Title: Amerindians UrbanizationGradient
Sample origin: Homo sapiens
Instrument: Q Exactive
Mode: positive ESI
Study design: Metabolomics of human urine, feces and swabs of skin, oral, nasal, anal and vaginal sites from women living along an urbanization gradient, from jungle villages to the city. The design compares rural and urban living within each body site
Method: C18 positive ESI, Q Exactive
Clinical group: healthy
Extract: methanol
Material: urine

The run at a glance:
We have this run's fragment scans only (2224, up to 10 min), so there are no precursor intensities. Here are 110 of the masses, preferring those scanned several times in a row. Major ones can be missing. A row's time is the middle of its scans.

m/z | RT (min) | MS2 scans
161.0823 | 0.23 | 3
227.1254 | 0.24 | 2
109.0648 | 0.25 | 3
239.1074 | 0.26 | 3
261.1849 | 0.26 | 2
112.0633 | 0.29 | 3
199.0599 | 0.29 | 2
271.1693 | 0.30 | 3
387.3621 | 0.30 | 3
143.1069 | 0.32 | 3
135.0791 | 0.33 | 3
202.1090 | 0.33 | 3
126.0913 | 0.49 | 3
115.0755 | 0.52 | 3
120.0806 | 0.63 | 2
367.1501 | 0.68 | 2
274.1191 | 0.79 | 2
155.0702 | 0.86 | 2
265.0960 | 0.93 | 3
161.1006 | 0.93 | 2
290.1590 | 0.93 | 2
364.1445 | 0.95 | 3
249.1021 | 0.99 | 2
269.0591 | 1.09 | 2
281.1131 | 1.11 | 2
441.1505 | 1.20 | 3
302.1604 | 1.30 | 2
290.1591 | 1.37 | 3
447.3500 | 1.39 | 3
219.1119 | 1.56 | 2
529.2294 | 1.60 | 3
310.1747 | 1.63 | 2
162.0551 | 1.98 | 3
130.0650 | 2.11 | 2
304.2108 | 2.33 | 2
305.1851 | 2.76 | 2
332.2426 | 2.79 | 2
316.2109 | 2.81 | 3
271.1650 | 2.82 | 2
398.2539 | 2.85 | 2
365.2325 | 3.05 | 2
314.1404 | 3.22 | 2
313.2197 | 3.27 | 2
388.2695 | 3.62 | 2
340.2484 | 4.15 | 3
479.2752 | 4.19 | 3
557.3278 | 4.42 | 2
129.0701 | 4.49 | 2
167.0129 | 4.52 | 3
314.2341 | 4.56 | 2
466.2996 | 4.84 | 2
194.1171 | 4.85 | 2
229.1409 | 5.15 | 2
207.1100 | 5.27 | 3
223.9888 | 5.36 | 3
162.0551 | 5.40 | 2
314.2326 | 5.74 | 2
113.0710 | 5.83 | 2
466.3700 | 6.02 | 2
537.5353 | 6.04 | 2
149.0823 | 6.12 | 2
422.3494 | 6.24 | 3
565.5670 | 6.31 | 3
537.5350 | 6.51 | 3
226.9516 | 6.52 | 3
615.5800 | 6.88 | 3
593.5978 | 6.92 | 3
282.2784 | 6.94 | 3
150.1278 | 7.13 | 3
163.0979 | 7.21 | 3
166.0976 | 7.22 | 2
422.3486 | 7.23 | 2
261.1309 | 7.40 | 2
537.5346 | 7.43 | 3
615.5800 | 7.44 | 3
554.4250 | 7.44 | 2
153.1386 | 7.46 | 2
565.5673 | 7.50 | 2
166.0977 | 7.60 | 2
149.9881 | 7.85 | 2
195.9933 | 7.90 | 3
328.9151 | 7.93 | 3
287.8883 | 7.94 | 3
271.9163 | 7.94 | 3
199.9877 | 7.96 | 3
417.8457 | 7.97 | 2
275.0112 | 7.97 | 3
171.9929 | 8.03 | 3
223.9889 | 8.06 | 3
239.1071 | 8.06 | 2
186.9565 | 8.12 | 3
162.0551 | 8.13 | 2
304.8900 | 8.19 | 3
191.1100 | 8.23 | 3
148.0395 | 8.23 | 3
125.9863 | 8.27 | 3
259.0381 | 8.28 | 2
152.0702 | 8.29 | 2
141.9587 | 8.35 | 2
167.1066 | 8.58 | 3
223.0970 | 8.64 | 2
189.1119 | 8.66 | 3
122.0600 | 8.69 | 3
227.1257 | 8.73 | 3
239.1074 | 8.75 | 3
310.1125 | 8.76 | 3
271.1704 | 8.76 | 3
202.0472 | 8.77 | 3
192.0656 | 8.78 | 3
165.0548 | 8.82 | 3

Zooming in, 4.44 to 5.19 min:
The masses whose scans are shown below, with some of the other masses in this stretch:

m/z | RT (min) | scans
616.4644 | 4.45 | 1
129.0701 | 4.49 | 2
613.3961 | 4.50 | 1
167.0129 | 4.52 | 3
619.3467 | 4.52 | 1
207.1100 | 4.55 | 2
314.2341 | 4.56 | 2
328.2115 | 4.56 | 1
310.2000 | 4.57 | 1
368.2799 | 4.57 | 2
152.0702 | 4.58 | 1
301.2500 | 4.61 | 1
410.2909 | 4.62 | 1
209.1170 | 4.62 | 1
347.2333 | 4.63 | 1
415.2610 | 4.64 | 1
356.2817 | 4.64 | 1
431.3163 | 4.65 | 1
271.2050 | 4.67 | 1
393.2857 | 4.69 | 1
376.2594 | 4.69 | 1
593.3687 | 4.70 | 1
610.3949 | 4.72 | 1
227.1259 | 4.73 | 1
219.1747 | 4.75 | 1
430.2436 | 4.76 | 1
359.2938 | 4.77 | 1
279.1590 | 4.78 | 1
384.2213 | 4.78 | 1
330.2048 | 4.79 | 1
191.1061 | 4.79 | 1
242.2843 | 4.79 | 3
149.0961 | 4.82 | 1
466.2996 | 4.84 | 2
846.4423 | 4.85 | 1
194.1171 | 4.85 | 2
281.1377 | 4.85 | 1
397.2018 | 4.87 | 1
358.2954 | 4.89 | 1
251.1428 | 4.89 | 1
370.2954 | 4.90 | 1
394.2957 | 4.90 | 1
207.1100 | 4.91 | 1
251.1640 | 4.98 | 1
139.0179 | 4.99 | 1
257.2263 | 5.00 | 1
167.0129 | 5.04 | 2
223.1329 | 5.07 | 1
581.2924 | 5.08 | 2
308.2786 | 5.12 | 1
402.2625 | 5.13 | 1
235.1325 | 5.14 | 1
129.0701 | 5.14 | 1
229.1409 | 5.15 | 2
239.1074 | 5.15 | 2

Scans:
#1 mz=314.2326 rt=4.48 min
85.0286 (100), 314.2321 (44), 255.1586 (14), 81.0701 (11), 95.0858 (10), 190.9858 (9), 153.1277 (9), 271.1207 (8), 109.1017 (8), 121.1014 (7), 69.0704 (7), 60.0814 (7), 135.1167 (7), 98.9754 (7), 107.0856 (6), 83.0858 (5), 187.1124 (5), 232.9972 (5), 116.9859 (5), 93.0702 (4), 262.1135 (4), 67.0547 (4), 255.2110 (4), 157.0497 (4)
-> Level 3: CAR 10:1 | C17H31NO4 | [M+H]+.
Assigned peaks: 60.0814 C3H10N+; 67.0547 C5H7+; 69.0704 C5H9+; 81.0701 C6H9+; 83.0858 C6H11+; 85.0286 C4H5O2+; 93.0702 C7H9+; 95.0858 C7H11+; 107.0856 C8H11+; 109.1017 C8H13+; 121.1014 C9H13+ loss of C8H19NO4; 135.1167 C10H15+ loss of C7H17NO4; 153.1277 C10H17O+ loss of C7H15NO3; 255.1586 C14H23O4+ loss of C3H9N; 314.2321 C17H32NO4+ precursor

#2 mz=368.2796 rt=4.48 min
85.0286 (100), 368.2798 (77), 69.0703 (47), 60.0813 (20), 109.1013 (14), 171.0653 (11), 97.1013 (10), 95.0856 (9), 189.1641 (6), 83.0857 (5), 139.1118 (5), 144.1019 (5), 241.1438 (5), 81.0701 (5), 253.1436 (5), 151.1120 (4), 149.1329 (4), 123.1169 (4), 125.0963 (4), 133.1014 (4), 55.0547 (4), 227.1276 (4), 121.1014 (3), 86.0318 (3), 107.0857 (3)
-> Lipid: CAR 14:2 (C21H37NO4, [M+H]+). Double-bond position and branching are not determined.
Assigned peaks: 60.0813 C3H10N+; 69.0703 C5H9+; 81.0701 C6H9+; 83.0857 C6H11+; 85.0286 C4H5O2+; 95.0856 C7H11+; 97.1013 C7H13+; 109.1013 C8H13+; 139.1118 C9H15O+; 144.1019 C7H14NO2+; 149.1329 C11H17+; 151.1120 C10H15O+; 171.0653 C8H11O4+ loss of C13H27N; 189.1641 C14H21+ loss of C7H17NO4; 241.1438 C13H21O4+ loss of C8H17N; 253.1436 C14H21O4+ loss of C7H17N; 368.2798 C21H38NO4+ precursor

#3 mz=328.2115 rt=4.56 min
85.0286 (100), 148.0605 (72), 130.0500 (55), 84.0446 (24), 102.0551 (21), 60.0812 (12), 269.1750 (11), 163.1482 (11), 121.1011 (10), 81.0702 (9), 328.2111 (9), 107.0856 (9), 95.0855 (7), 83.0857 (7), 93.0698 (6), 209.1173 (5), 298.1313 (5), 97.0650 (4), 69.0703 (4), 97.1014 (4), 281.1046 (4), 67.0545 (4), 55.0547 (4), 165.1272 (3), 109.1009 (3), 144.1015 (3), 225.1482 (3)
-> acylcarnitine; CAR 10:2;O; C17H29NO5; [M+H]+. The places of the oxygens and of any double bond are not determined.
Assigned peaks: 60.0812 C3H10N+; 69.0703 C5H9+; 81.0702 C6H9+; 83.0857 C6H11+; 84.0446 C4H6NO+; 85.0286 C4H5O2+; 93.0698 C7H9+; 95.0855 C7H11+; 97.0650 C6H9O+; 102.0551 C4H8NO2+; 107.0856 C8H11+; 121.1011 C9H13+; 130.0500 C5H8NO3+ loss of C12H22O2; 148.0605 C5H10NO4+ loss of C12H20O; 163.1482 C12H19+ loss of C5H11NO5; 209.1173 C12H17O3+ loss of C5H13NO2; 269.1750 C15H25O4+ loss of C2H5NO; 328.2111 C17H30NO5+ precursor

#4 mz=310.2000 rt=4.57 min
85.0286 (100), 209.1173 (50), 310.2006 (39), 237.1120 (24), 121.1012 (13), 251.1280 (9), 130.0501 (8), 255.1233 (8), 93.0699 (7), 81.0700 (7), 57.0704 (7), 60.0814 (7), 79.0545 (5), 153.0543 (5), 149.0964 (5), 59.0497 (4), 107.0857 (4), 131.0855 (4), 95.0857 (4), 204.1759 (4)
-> acylcarnitine; CAR 10:3; C17H27NO4; [M+H]+.
Assigned peaks: 57.0704 C4H9+; 59.0497 C3H7O+; 60.0814 C3H10N+; 79.0545 C6H7+; 81.0700 C6H9+; 85.0286 C4H5O2+; 93.0699 C7H9+; 107.0857 C8H11+; 121.1012 C9H13+ loss of C8H15NO4; 130.0501 C5H8NO3+ loss of C12H20O; 131.0855 C10H11+ loss of C7H17NO4; 149.0964 C10H13O+ loss of C7H15NO3; 153.0543 C8H9O3+ loss of C9H19NO; 209.1173 C12H17O3+ loss of C5H11NO; 237.1120 C13H17O4+ loss of C4H11N; 251.1280 C14H19O4+ loss of C3H9N; 310.2006 C17H28NO4+ precursor

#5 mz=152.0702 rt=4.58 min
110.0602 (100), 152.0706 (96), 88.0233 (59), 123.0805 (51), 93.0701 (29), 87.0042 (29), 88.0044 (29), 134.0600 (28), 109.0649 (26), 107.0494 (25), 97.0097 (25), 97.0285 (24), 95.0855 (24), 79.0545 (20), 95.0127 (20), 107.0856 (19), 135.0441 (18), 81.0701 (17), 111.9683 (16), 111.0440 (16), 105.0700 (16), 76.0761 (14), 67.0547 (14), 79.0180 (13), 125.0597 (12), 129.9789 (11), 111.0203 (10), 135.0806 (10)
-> Composition C8H10NO2+; not identified further. Possibly formed in the source. (p = 0.99).
Assigned peaks: 67.0547 C5H7+ loss of C3H3NO2; 79.0180 C5H3O+ loss of C3H7NO; 79.0545 C6H7+ loss of C2H3NO2; 81.0701 C6H9+ loss of C2HNO2; 93.0701 C7H9+ loss of CHNO2; 95.0127 C5H3O2+ loss of C3H7N; 97.0285 C5H5O2+ loss of C3H5N; 107.0494 C7H7O+ loss of CH3NO; 109.0649 C7H9O+ loss of HNCO; 110.0602 C6H8NO+ loss of C2H2O; 111.0440 C6H7O2+ loss of C2H3N; 125.0597 C7H9O2+ loss of HCN; 134.0600 C8H8NO+ loss of H2O; 135.0441 C8H7O2+ loss of NH3; 152.0706 C8H10NO2+ precursor

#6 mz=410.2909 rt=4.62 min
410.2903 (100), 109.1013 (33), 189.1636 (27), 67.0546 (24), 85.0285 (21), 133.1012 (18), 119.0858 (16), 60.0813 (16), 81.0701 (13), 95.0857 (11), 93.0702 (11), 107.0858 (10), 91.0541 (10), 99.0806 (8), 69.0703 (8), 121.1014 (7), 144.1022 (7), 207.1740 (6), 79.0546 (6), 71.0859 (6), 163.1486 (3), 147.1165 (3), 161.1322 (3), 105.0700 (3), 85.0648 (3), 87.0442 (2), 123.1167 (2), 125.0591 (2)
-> CAR 16:3;O, C23H39NO5, [M+H]+; acylcarnitine by its class-specific fragments. The places of the oxygens and of any double bond are not determined.
Assigned peaks: 60.0813 C3H10N+; 67.0546 C5H7+; 69.0703 C5H9+; 71.0859 C5H11+; 79.0546 C6H7+; 81.0701 C6H9+; 85.0285 C4H5O2+; 85.0648 C5H9O+; 87.0442 C4H7O2+; 91.0541 C7H7+; 93.0702 C7H9+; 95.0857 C7H11+; 99.0806 C6H11O+; 105.0700 C8H9+; 107.0858 C8H11+; 109.1013 C8H13+; 119.0858 C9H11+; 121.1014 C9H13+; 123.1167 C9H15+; 125.0591 C7H9O2+; 133.1012 C10H13+; 144.1022 C7H14NO2+; 147.1165 C11H15+; 161.1322 C12H17+; 163.1486 C12H19+; 189.1636 C14H21+; 207.1740 C14H23O+; 410.2903 C23H40NO5+ precursor

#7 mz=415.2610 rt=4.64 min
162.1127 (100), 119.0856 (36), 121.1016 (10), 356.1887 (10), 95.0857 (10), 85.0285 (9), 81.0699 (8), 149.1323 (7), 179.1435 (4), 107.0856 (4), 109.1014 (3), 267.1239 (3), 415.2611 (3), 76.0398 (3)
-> Low-mass fragments fit 162.1127 C7H16NO3+, 149.1323 C11H17+, 121.1016 C9H13+, 119.0856 C9H11+, 95.0857 C7H11+, 85.0285 C4H5O2+, 81.0699 C6H9+. Tentative formulas, best first: C24H35N2O4+ 0.09.

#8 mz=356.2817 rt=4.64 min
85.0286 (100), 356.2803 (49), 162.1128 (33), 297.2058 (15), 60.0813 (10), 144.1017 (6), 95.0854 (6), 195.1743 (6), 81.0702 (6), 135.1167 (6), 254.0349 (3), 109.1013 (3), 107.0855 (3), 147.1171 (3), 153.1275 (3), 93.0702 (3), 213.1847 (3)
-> Likely formula C20H37NO4 ([M+H]+, ion C20H38NO4+). (p = 0.88).
Assigned peaks: 60.0813 C3H10N+; 81.0702 C6H9+; 85.0286 C4H5O2+; 95.0854 C7H11+; 135.1167 C10H15+; 144.1017 C7H14NO2+; 162.1128 C7H16NO3+ loss of C13H22O; 195.1743 C13H23O+ loss of C7H15NO3; 297.2058 C17H29O4+ loss of C3H9N; 356.2803 C20H38NO4+ precursor

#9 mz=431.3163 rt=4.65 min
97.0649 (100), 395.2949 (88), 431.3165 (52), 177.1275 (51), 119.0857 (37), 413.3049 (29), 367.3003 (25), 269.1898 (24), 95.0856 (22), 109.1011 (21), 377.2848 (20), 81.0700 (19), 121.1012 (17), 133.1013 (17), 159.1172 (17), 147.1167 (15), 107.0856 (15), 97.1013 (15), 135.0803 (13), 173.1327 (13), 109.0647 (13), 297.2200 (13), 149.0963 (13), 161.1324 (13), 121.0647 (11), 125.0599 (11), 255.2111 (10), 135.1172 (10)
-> [M+H]+ of C27H42O4: CC(CCCC(C)C1CCC2C3C(O)CC4=CC(=O)CCC4(C)C3CCC12C)C(=O)O. (p = 0.95).
Assigned peaks: 81.0700 C6H9+; 95.0856 C7H11+; 97.0649 C6H9O+; 97.1013 C7H13+; 107.0856 C8H11+; 109.0647 C7H9O+; 109.1011 C8H13+; 119.0857 C9H11+; 121.0647 C8H9O+; 121.1012 C9H13+; 125.0599 C7H9O2+; 133.1013 C10H13+; 135.0803 C9H11O+; 135.1172 C10H15+; 147.1167 C11H15+; 149.0963 C10H13O+; 159.1172 C12H15+; 161.1324 C12H17+; 173.1327 C13H17+; 177.1275 C12H17O+; 255.2111 C19H27+ loss of C8H16O4; 269.1898 C19H25O+ loss of C8H18O3; 297.2200 C21H29O+ loss of C6H14O3; 367.3003 C26H39O+ loss of CH2O2 + H2O; 377.2848 C27H37O+ loss of 3 H2O; 395.2949 C27H39O2+ loss of 2 H2O; 413.3049 C27H41O3+ loss of H2O; 431.3165 C27H43O4+ precursor
Structure candidates for C27H42O4 [M+H]+, most likely first: CC(CCCC(C)C1CCC2C3C(O)CC4=CC(=O)CCC4(C)C3CCC12C)C(=O)O (95%); not listed (5%)

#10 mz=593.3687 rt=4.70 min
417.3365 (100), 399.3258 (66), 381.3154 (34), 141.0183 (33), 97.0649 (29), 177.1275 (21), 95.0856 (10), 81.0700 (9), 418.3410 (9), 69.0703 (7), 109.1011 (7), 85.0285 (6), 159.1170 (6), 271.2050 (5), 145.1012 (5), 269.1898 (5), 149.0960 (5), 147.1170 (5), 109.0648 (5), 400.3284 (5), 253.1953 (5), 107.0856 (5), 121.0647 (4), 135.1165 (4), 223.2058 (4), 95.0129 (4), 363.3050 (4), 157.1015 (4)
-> Likely formula C33H52O9 ([M+H]+, ion C33H53O9+). (p = 0.97).
Assigned peaks: 69.0703 C5H9+; 81.0700 C6H9+; 85.0285 C4H5O2+; 95.0129 C5H3O2+; 95.0856 C7H11+; 97.0649 C6H9O+; 107.0856 C8H11+; 109.0648 C7H9O+; 109.1011 C8H13+; 121.0647 C8H9O+; 135.1165 C10H15+; 141.0183 C6H5O4+; 145.1012 C11H13+; 147.1170 C11H15+; 149.0960 C10H13O+; 159.1170 C12H15+; 177.1275 C12H17O+; 223.2058 C15H27O+; 253.1953 C19H25+; 269.1898 C19H25O+; 271.2050 C19H27O+; 381.3154 C27H41O+; 399.3258 C27H43O2+ loss of C6H10O7; 417.3365 C27H45O3+ loss of C6H8O6

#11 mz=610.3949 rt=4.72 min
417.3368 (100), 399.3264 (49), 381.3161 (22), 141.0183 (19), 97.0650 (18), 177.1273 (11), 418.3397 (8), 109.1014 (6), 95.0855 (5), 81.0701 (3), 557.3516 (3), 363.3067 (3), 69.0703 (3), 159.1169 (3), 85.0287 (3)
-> Comes out with scan 10, and the two masses fit one molecule, C33H52O9, as [M+H]+ there and [M+NH4]+ here. So this ion is probably C33H56NO9+.
Assigned peaks: 95.0855 C7H11+; 97.0650 C6H9O+; 109.1014 C8H13+; 141.0183 C6H5O4+; 177.1273 C12H17O+; 381.3161 C27H41O+; 399.3264 C27H43O2+; 417.3368 C27H45O3+ loss of C6H11NO6

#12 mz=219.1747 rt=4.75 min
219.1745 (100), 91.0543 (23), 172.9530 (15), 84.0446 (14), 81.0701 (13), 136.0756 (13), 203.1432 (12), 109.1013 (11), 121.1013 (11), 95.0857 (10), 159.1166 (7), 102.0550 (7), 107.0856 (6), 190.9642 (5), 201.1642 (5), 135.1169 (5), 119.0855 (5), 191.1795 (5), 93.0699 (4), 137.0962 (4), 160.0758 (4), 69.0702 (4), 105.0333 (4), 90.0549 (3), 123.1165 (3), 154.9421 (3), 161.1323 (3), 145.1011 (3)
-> Composition C15H23O+; not identified further. (p = 1.00).
Assigned peaks: 69.0702 C5H9+ loss of C10H14O; 81.0701 C6H9+ loss of C9H14O; 91.0543 C7H7+ loss of C8H16O; 93.0699 C7H9+ loss of C8H14O; 95.0857 C7H11+ loss of C8H12O; 105.0333 C7H5O+ loss of C8H18; 107.0856 C8H11+ loss of C7H12O; 109.1013 C8H13+ loss of C7H10O; 119.0855 C9H11+ loss of C6H12O; 121.1013 C9H13+ loss of C6H10O; 123.1165 C9H15+ loss of C6H8O; 135.1169 C10H15+ loss of C5H8O; 137.0962 C9H13O+ loss of C6H10; 145.1011 C11H13+ loss of C4H10O; 159.1166 C12H15+ loss of C3H8O; 161.1323 C12H17+ loss of C3H6O; 191.1795 C14H23+ loss of CO; 201.1642 C15H21+ loss of H2O; 203.1432 C14H19O+ loss of CH4; 219.1745 C15H23O+ precursor

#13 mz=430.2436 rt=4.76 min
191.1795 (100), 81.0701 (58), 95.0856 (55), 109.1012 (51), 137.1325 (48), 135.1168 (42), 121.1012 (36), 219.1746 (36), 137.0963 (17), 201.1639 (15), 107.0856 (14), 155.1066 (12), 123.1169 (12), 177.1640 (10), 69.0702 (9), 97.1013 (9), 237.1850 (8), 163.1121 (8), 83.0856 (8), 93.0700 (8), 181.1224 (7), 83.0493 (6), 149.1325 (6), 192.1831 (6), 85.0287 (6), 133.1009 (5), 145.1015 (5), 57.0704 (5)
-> Likely formula C21H32O8 ([M+NH4]+, ion C21H36NO8+). (p = 0.96).
Assigned peaks: 57.0704 C4H9+; 69.0702 C5H9+; 81.0701 C6H9+; 83.0493 C5H7O+; 83.0856 C6H11+; 85.0287 C4H5O2+; 93.0700 C7H9+; 95.0856 C7H11+; 97.1013 C7H13+; 107.0856 C8H11+; 109.1012 C8H13+; 121.1012 C9H13+; 123.1169 C9H15+; 133.1009 C10H13+; 135.1168 C10H15+; 137.0963 C9H13O+; 137.1325 C10H17+; 145.1015 C11H13+; 149.1325 C11H17+; 155.1066 C9H15O2+; 163.1121 C11H15O+; 177.1640 C13H21+; 181.1224 C11H17O2+; 191.1795 C14H23+; 201.1639 C15H21+; 219.1746 C15H23O+; 237.1850 C15H25O2+ loss of C6H11NO6

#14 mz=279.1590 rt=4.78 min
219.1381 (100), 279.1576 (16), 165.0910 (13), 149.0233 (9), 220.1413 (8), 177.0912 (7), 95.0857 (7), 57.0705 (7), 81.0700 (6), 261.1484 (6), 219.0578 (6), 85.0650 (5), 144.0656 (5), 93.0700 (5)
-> Composition C16H23O4+; not identified further. (p = 1.00).
Assigned peaks: 57.0705 C4H9+; 81.0700 C6H9+ loss of C10H14O4; 85.0650 C5H9O+ loss of C11H14O3; 93.0700 C7H9+ loss of C9H14O4; 95.0857 C7H11+ loss of C9H12O4; 149.0233 C8H5O3+ loss of C8H18O; 165.0910 C10H13O2+ loss of C6H10O2; 177.0912 C11H13O2+ loss of C5H10O2; 219.1381 C14H19O2+ loss of C2H4O2; 261.1484 C16H21O3+ loss of H2O; 279.1576 C16H23O4+ precursor

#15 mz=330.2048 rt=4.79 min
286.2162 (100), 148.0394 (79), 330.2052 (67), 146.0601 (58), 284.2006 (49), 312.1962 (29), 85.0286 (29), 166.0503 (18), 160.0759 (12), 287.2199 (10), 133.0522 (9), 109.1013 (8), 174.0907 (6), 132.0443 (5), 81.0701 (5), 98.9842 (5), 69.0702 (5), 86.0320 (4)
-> Losses from the precursor: CO2 to 286.2162, CH2O2 to 284.2006. Tentative formulas, best first: C20H28NO3+ 0.89. If right, neutral C20H27NO3, [M+H]+. Assuming C20H28NO3+: fragments: 312.1962 C20H26NO2+, 286.2162 C19H28NO+, 284.2006 C19H26NO+, 174.0907 C11H12NO+, 166.0503 C8H8NO3+, 160.0759 C10H10NO+, 148.0394 C8H6NO2+, 146.0601 C9H8NO+, 132.0443 C8H6NO+, 109.1013 C8H13+, 85.0286 C4H5O2+, 81.0701 C6H9+, 69.0702 C5H9+.

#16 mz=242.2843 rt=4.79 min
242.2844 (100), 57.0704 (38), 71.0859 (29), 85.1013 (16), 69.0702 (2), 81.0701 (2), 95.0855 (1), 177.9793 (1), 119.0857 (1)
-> Composition C16H36N+; not identified further. (p = 1.00). Likely class: Organonitrogen compounds.
Assigned peaks: 57.0704 C4H9+ loss of C12H27N; 69.0702 C5H9+; 71.0859 C5H11+ loss of C11H25N; 85.1013 C6H13+ loss of C10H23N; 242.2844 C16H36N+ precursor

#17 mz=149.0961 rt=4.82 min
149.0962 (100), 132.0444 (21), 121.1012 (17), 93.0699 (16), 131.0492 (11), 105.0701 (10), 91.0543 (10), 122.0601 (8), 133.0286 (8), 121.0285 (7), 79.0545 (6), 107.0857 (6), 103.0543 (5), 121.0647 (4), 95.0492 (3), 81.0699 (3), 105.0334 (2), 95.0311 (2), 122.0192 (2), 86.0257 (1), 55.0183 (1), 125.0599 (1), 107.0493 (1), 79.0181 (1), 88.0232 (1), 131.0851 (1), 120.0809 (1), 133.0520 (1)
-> Composition C10H13O+; not identified further. (p = 1.00).
Assigned peaks: 55.0183 C3H3O+ loss of C7H10; 79.0181 C5H3O+ loss of C5H10; 79.0545 C6H7+ loss of C4H6O; 81.0699 C6H9+ loss of C4H4O; 91.0543 C7H7+ loss of C3H6O; 93.0699 C7H9+ loss of C3H4O; 95.0492 C6H7O+ loss of C4H6; 103.0543 C8H7+ loss of C2H6O; 105.0334 C7H5O+ loss of C3H8; 105.0701 C8H9+ loss of C2H4O; 107.0493 C7H7O+ loss of C3H6; 107.0857 C8H11+ loss of C2H2O; 121.0647 C8H9O+ loss of C2H4; 121.1012 C9H13+ loss of CO; 131.0851 C10H11+ loss of H2O; 149.0962 C10H13O+ precursor

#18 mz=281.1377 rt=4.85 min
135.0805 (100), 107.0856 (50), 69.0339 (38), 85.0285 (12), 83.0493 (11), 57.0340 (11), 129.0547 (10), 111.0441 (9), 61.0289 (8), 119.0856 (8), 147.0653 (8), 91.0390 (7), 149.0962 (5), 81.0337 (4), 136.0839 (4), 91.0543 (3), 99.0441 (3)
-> Composition C15H21O5+; not identified further. (p = 1.00).
Assigned peaks: 57.0340 C3H5O+; 61.0289 C2H5O2+; 69.0339 C4H5O+; 81.0337 C5H5O+; 83.0493 C5H7O+ loss of C10H14O4; 85.0285 C4H5O2+ loss of C11H16O3; 91.0390 C3H7O3+ loss of C12H14O2; 107.0856 C8H11+ loss of C7H10O5; 111.0441 C6H7O2+ loss of C9H14O3; 119.0856 C9H11+ loss of C6H10O5; 129.0547 C6H9O3+ loss of C9H12O2; 135.0805 C9H11O+ loss of C6H10O4; 147.0653 C6H11O4+ loss of C9H10O; 149.0962 C10H13O+ loss of C5H8O4
Structure candidates for C15H22O6 [M+H-H2O]+, most likely first: Cc1ccc(C2OC(CO)C(O)C(C(O)CO)O2)cc1C (27%); Cc1ccc(C2OCC(O)C(C(O)C(O)CO)O2)cc1C (9%); Cc1ccc(C2OCC(O)C(C(O)C(O)CO)O2)c(C)c1 (7%); not listed (57%)

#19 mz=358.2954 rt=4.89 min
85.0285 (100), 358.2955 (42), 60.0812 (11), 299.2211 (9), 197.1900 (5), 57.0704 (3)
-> Lipid: CAR 13:0 (C20H39NO4, [M+H]+). The spectrum gives chain length, not branching or attachment site.
Assigned peaks: 60.0812 C3H10N+; 85.0285 C4H5O2+; 197.1900 C13H25O+ loss of C7H15NO3; 299.2211 C17H31O4+ loss of C3H9N; 358.2955 C20H40NO4+ precursor

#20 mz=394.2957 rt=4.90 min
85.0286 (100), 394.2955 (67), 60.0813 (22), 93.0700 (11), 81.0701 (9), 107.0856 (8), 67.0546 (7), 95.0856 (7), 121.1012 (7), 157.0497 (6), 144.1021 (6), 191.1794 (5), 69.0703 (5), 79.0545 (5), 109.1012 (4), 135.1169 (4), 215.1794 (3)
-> Composition C23H40NO4+; not identified further. (p = 1.00).
Assigned peaks: 60.0813 C3H10N+; 67.0546 C5H7+; 69.0703 C5H9+; 79.0545 C6H7+; 81.0701 C6H9+; 85.0286 C4H5O2+; 93.0700 C7H9+; 95.0856 C7H11+; 107.0856 C8H11+; 109.1012 C8H13+; 121.1012 C9H13+; 135.1169 C10H15+; 144.1021 C7H14NO2+; 157.0497 C7H9O4+; 191.1794 C14H23+; 394.2955 C23H40NO4+ precursor

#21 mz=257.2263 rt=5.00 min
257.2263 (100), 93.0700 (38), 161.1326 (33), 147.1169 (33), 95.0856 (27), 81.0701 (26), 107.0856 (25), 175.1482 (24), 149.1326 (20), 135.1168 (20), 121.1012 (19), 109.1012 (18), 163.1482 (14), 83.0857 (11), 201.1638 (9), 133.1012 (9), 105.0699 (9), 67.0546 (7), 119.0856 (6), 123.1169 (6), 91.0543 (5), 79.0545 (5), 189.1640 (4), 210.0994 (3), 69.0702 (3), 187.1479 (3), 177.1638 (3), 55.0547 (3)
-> Composition C19H29+; not identified further. (p = 1.00).
Assigned peaks: 55.0547 C4H7+; 67.0546 C5H7+ loss of C14H22; 69.0702 C5H9+ loss of C14H20; 79.0545 C6H7+ loss of C13H22; 81.0701 C6H9+ loss of C13H20; 83.0857 C6H11+ loss of C13H18; 91.0543 C7H7+ loss of C12H22; 93.0700 C7H9+ loss of C12H20; 95.0856 C7H11+ loss of C12H18; 105.0699 C8H9+ loss of C11H20; 107.0856 C8H11+ loss of C11H18; 109.1012 C8H13+ loss of C11H16; 119.0856 C9H11+ loss of C10H18; 121.1012 C9H13+ loss of C10H16; 123.1169 C9H15+ loss of C10H14; 133.1012 C10H13+ loss of C9H16; 135.1168 C10H15+ loss of C9H14; 147.1169 C11H15+ loss of C8H14; 149.1326 C11H17+ loss of C8H12; 161.1326 C12H17+ loss of C7H12; 163.1482 C12H19+ loss of C7H10; 175.1482 C13H19+ loss of C6H10; 177.1638 C13H21+ loss of C6H8; 187.1479 C14H19+ loss of C5H10; 189.1640 C14H21+ loss of C5H8; 201.1638 C15H21+ loss of C4H8; 257.2263 C19H29+ precursor
Structure candidates, most likely first: Androstane-3,17-diol, CC12CCC3C(CCC4CC(O)CCC43C)C1CCC2O as [M+H-2H2O]+ (8%); CC12CCCC1C1CC=C3CC(O)CCC3(C)C1CC2 as [M+H-H2O]+ (8%); CC12CCCC=C1CCC1C2CCC2(C)C(O)CCC12 as [M+H-H2O]+ (8%); not listed (76%)

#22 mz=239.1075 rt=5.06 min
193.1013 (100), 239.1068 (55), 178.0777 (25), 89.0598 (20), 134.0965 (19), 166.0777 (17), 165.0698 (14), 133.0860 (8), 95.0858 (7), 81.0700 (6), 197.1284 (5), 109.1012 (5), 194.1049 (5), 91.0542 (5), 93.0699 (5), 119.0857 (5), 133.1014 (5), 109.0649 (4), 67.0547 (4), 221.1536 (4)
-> Likely formula C16H14O2 ([M+H]+, ion C16H15O2+). (p = 0.76).
Assigned peaks: 81.0700 C6H9+ loss of C10H6O2; 91.0542 C7H7+ loss of C9H8O2; 93.0699 C7H9+ loss of C9H6O2; 109.0649 C7H9O+ loss of C9H6O; 119.0857 C9H11+ loss of C7H4O2; 165.0698 C13H9+ loss of C3H6O2; 166.0777 C13H10+•; 178.0777 C14H10+•; 193.1013 C15H13+ loss of CH2O2; 239.1068 C16H15O2+ precursor
Structure candidates, most likely first: Cicloprofen, CC(C(=O)O)c1ccc2c(c1)Cc1ccccc1-2 as [M+H]+ (13%); 2-[4-[hydroxy(phenyl)methyl]phenyl]propanoic acid, CC(C(=O)O)c1ccc(C(O)c2ccccc2)cc1 as [M+H-H2O]+ (5%); not listed (82%)

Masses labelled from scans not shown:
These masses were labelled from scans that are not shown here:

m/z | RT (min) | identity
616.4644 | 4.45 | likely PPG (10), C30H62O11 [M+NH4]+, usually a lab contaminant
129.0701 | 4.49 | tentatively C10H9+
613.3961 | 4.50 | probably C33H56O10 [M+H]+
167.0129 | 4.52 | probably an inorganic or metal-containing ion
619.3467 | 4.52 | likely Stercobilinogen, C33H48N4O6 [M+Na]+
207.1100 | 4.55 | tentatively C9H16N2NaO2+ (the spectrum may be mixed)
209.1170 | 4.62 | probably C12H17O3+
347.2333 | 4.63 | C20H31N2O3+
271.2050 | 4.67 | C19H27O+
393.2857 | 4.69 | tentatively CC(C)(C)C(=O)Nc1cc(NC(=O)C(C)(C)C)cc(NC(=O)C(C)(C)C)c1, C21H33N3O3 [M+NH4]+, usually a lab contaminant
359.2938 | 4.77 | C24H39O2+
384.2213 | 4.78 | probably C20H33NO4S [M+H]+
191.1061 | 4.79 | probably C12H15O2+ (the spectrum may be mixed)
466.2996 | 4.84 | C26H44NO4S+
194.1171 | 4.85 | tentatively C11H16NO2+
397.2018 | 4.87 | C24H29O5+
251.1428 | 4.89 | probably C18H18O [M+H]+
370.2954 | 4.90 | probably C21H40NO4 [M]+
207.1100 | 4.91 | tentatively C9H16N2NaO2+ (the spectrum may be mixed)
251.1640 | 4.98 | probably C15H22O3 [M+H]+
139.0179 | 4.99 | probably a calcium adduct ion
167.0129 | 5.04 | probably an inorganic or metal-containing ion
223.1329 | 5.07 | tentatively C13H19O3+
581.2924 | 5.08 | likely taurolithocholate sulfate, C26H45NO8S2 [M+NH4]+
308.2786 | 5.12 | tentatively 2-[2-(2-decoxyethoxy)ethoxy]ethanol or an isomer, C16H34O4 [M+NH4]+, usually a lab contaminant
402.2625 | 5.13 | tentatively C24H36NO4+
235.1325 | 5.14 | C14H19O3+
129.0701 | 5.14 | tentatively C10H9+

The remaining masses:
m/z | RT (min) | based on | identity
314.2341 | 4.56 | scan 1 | CAR 10:1, C17H31NO4 [M+H]+
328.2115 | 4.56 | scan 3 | CAR 10:2;O, C17H29NO5 [M+H]+
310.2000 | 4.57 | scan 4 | CAR 10:3, C17H27NO4 [M+H]+
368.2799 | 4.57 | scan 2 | CAR 14:2, C21H37NO4 [M+H]+
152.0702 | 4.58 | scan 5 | C8H10NO2+
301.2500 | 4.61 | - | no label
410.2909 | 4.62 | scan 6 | CAR 16:3;O, C23H39NO5 [M+H]+
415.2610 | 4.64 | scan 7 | no label
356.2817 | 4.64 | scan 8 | probably C20H37NO4 [M+H]+
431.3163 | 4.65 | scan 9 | CC(CCCC(C)C1CCC2C3C(O)CC4=CC(=O)CCC4(C)C3CCC12C)C(=O)O, C27H42O4 [M+H]+
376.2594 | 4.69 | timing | probably [M+H]+ of the molecule that gives 393.2857 (C21H33N3O3), usually a lab contaminant
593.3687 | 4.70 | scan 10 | probably C33H52O9 [M+H]+
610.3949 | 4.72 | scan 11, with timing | probably [M+NH4]+ of the molecule that gives 593.3687 (C33H52O9)
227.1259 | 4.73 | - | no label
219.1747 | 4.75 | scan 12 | C15H23O+
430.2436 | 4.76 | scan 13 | probably C21H32O8 [M+NH4]+
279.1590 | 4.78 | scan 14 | C16H23O4+
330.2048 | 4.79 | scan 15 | no label
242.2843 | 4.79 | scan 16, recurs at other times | C16H36N+ (perhaps background, or a peak's tail)
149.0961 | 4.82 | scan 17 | C10H13O+
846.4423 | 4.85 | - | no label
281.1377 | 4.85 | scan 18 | C15H21O5+
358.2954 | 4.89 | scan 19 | CAR 13:0, C20H39NO4 [M+H]+
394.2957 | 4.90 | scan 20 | C23H40NO4+
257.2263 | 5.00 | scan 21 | C19H29+
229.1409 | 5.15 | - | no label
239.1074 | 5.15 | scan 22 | probably C16H14O2 [M+H]+

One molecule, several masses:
- At 4.69 min, 2 masses probably come from one molecule, tentatively CC(C)(C)C(=O)Nc1cc(NC(=O)C(C)(C)C)cc(NC(=O)C(C)(C)C)c1 (C21H33N3O3), usually a lab contaminant: 393.2857 [M+NH4]+ and 376.2594 [M+H]+.
- At 4.70 min, 2 masses probably come from one molecule, C33H52O9: 593.3687 [M+H]+ and 610.3949 [M+NH4]+.